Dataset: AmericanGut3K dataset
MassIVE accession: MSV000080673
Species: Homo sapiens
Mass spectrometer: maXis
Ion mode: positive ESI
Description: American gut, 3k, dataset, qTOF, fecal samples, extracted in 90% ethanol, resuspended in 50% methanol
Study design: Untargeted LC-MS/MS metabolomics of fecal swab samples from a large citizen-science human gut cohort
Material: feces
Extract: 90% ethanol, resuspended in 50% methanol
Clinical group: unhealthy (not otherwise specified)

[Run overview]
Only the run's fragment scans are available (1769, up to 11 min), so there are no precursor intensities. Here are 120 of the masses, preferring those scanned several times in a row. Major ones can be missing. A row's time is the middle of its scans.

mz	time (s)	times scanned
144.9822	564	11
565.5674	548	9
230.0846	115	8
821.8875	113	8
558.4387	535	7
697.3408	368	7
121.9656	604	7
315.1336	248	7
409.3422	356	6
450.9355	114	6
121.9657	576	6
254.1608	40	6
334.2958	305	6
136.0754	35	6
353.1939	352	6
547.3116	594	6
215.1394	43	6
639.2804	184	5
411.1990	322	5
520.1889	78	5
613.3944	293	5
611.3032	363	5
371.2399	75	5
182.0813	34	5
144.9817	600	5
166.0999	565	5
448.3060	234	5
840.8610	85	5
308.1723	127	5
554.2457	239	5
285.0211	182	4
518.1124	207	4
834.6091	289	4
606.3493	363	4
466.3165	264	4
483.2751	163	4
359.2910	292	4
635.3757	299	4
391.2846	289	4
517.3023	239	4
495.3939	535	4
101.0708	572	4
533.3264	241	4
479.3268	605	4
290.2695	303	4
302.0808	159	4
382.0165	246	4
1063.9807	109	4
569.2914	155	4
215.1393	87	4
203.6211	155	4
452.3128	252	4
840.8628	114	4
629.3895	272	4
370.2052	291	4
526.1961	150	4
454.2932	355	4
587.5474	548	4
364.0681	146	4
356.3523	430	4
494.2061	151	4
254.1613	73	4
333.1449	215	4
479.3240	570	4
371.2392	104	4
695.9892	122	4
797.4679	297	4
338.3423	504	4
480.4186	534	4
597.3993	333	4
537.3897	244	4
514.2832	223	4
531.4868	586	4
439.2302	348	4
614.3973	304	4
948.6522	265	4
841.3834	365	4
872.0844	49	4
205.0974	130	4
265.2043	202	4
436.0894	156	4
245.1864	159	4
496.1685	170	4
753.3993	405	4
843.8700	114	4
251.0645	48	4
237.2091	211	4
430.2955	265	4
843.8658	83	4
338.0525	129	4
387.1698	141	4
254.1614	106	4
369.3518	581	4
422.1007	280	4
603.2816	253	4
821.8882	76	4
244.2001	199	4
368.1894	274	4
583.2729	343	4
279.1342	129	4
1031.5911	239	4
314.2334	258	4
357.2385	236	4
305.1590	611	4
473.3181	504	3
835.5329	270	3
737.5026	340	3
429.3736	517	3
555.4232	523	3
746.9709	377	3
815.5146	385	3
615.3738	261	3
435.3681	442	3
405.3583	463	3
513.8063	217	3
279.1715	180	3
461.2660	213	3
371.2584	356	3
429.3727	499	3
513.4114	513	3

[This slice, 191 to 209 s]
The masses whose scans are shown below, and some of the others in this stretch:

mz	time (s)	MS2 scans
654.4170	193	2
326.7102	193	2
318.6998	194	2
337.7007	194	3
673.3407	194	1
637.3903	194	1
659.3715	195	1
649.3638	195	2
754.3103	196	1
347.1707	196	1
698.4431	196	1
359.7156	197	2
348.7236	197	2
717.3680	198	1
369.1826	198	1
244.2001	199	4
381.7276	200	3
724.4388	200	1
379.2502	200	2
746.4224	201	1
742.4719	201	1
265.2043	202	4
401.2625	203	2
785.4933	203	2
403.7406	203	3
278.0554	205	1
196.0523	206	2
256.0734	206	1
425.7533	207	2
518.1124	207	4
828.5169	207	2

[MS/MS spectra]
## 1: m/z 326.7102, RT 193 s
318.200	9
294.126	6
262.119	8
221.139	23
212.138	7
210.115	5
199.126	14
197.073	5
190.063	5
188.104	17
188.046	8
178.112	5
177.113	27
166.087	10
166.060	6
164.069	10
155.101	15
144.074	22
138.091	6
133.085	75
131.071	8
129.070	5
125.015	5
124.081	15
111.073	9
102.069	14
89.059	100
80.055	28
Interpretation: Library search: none. No confident formula. Small ions: 89.059 C4H9O2+.

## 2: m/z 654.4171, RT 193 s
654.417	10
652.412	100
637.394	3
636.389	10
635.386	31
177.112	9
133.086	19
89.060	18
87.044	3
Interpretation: Tentatively HO-PEG14-OH, OCCOCCOCCOCCOCCOCCOCCOCCOCCOCCOCCOCCOCCOCCO (C28H58O15, [M+NH4]+). The selected precursor is its M+2 isotope peak.

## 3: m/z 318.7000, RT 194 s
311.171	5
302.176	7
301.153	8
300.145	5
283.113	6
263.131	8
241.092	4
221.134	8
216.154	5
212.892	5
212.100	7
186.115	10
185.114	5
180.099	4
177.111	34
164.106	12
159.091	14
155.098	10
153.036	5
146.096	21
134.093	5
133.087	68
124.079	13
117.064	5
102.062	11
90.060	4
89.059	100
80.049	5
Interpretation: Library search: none. No confident formula. Small ions: 89.059 C4H9O2+.

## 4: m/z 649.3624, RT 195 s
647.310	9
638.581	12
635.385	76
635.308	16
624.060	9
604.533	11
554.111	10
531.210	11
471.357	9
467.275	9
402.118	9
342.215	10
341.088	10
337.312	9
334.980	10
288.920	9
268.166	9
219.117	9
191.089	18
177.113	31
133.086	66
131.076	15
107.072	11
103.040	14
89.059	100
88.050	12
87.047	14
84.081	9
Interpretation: Assigned ions: 133.086 C6H13O3+, 89.059 C4H9O2+. Tentative composition C28H57O16+.

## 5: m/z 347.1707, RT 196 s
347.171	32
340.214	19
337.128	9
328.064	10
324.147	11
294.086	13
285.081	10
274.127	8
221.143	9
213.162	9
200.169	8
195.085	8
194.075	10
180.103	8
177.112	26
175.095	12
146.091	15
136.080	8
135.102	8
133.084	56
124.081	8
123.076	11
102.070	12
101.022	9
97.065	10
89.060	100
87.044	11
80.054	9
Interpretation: Tentative composition C16H27O8+. This scan alone may not settle the call.

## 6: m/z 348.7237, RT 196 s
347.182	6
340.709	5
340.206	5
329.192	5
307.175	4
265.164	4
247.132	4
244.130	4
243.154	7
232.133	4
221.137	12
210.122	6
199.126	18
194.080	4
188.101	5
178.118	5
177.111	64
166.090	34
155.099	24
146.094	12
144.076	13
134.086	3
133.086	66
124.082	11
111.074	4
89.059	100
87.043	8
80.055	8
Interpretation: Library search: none. No confident formula. Small ions: 133.086 C6H13O3+, 89.059 C4H9O2+.

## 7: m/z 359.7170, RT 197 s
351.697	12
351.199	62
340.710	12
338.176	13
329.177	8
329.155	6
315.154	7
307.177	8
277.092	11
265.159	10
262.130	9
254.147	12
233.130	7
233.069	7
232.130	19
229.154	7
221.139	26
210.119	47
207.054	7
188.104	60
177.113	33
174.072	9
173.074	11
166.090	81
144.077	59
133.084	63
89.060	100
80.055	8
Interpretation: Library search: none. No confident formula. Small ions: 144.077 C5H10N3O2+, 89.060 C4H9O2+.

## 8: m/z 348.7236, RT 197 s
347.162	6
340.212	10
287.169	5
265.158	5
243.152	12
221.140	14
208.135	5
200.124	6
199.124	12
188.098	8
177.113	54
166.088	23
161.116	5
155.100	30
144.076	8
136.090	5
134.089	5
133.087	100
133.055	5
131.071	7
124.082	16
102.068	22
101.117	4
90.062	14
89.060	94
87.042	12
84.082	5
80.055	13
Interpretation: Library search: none. No confident formula. Small ions: 144.076 C5H10N3O2+, 131.071 C6H11O3+, 89.060 C4H9O2+.

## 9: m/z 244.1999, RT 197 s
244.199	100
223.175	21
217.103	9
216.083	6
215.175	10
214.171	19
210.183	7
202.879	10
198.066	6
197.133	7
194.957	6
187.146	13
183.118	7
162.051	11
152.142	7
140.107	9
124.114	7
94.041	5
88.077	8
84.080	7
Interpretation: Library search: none. No confident formula. Small ions: 140.107 C8H14NO+, 84.080 C5H10N+.

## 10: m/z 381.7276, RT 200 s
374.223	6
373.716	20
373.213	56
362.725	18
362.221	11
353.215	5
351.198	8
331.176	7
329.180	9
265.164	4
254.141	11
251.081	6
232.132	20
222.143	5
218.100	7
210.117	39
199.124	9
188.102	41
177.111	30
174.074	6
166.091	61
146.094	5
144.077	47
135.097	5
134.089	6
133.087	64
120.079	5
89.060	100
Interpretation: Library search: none. No confident formula. Small ions: 144.077 C5H10N3O2+, 89.060 C4H9O2+.

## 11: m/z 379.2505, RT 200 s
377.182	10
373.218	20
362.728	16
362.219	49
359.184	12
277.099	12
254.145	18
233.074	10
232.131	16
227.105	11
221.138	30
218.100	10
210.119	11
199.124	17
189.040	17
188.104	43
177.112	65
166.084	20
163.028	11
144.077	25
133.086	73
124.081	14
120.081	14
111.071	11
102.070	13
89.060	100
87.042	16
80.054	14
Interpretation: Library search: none. No confident formula. Small ions: 144.077 C5H10N3O2+, 133.086 C6H13O3+, 120.081 C8H10N+, 89.060 C4H9O2+.

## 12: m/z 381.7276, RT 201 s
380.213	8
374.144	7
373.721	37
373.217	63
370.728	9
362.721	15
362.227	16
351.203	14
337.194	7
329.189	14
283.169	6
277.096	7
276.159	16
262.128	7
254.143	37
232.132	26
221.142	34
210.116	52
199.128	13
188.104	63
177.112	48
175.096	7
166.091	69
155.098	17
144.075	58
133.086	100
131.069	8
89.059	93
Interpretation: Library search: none. No confident formula. Small ions: 133.086 C6H13O3+, 89.059 C4H9O2+.

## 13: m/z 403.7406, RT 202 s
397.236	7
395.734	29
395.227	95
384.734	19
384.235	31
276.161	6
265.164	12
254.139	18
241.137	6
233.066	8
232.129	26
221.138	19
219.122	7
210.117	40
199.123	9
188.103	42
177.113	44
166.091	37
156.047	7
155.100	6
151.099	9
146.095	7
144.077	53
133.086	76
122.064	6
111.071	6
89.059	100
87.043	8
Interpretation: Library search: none. No confident formula. Small ions: 133.086 C6H13O3+, 89.059 C4H9O2+.

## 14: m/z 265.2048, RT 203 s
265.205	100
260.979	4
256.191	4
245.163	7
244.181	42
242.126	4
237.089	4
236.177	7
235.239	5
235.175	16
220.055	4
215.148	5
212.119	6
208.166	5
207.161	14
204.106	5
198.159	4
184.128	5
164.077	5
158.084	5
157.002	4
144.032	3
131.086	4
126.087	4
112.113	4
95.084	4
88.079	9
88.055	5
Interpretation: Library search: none. No confident formula.

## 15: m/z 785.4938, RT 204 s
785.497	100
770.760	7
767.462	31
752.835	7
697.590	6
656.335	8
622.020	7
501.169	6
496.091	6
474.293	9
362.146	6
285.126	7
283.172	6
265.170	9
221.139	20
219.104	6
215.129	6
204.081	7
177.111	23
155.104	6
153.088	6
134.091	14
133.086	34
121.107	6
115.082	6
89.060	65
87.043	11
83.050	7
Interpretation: Tentatively HO-PEG17-OH, OCCOCCOCCOCCOCCOCCOCCOCCOCCOCCOCCOCCOCCOCCOCCOCCOCCO (C34H70O18, [M+NH4]+). The selected precursor is its M+1 isotope peak.

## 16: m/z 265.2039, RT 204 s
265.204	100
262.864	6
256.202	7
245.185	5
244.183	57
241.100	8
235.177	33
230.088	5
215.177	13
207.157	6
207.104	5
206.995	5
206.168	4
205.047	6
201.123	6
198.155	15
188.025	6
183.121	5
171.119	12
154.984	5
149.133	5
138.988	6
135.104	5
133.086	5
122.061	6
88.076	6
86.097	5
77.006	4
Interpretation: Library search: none. No confident formula. Small ions: 88.076 C4H10NO+.

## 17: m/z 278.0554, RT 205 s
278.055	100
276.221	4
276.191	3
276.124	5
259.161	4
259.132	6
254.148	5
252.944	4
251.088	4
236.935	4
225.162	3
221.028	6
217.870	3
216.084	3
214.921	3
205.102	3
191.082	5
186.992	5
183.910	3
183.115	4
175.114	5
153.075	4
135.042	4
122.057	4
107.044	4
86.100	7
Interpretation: Ion formula C12H14ClNNaO3+; adduct and structure open. Another ion of the same compound would help confirm this.

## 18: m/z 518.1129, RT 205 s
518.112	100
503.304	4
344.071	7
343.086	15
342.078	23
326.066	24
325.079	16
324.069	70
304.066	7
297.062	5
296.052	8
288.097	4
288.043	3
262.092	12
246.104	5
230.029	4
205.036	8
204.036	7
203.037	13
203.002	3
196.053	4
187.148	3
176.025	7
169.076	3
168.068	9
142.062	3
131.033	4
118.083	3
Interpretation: Fragment formulas: 326.066 C17H12NO6+, 324.069 C18H12ClFN3+, 262.092 C10H16NO7+. [M+H]+ of C24H21ClFN3O7; a weak lead is 1-hydroxymidazolam beta-glucuronide, O=C(O)C1OC(OCc2ncc3n2-c2ccc(Cl)cc2C(c2ccccc2F)=NC3)C(O)C(O)C1O or something close to it. Likely class: Benzodiazepines.

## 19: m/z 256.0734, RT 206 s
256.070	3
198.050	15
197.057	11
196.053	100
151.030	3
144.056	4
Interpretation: Likely formula C12H14ClNO3 ([M+H]+, ion C12H15ClNO3+).
Structure candidates for C12H14ClNO3 [M+H]+, most likely first:
- 4-acetamido-3-(4-chlorophenyl)butanoic acid, CC(=O)NCC(CC(=O)O)c1ccc(Cl)cc1 0.38
- something else 0.62

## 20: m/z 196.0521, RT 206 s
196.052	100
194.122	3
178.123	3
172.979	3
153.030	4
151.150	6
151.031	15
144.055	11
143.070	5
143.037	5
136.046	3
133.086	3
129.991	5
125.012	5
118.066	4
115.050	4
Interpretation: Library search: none. No confident formula. Precursor loses CH3NO to 151.031.

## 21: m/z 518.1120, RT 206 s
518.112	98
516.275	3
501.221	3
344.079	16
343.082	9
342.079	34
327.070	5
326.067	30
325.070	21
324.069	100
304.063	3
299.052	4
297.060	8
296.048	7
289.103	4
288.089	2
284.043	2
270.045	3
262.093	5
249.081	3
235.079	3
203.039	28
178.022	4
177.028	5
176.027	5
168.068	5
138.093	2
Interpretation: Peaks explained: 344.079 C17H15ClN3O3+, 324.069 C18H12ClFN3+. [M+H]+ of C24H21ClFN3O7; a weak lead is 1-hydroxymidazolam beta-glucuronide, O=C(O)C1OC(OCc2ncc3n2-c2ccc(Cl)cc2C(c2ccccc2F)=NC3)C(O)C(O)C1O or something close to it. Likely class: Benzodiazepines.

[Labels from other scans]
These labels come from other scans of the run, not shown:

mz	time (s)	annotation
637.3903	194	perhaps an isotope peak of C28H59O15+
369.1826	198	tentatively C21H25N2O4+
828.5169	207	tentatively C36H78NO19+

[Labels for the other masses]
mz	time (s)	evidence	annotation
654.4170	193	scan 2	perhaps an isotope peak of C28H62NO15+
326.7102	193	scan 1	no label
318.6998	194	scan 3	no label
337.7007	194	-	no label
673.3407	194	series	likely an ethoxylated polymer, in a series with steps of C2H4O
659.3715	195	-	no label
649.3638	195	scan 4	tentatively C28H57O16+
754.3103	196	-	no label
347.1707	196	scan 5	tentatively C16H27O8+
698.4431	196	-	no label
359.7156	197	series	likely an ethoxylated polymer, in a series with steps of C2H4O
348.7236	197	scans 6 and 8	no label
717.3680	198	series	likely an ethoxylated polymer, in a series with steps of C2H4O
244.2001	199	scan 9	no label
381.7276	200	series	likely an ethoxylated polymer, in a series with steps of C2H4O
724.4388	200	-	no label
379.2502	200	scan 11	no label
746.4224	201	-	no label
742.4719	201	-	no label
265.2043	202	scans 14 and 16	no label
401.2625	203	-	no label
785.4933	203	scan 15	perhaps an isotope peak of C34H74NO18+
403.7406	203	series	likely an ethoxylated polymer, in a series with steps of C2H4O
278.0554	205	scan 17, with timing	probably [M+Na]+ of the molecule that gives 256.0734 (C12H14ClNO3)
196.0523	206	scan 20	no label
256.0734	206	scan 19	probably C12H14ClNO3 [M+H]+
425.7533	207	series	likely an ethoxylated polymer, in a series with steps of C2H4O
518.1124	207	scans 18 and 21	tentatively 1-hydroxymidazolam beta-glucuronide or an isomer, C24H21ClFN3O7 [M+H]+

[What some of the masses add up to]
- At 206 s, 2 masses probably come from one molecule, C12H14ClNO3: 256.0734 [M+H]+ and 278.0554 [M+Na]+.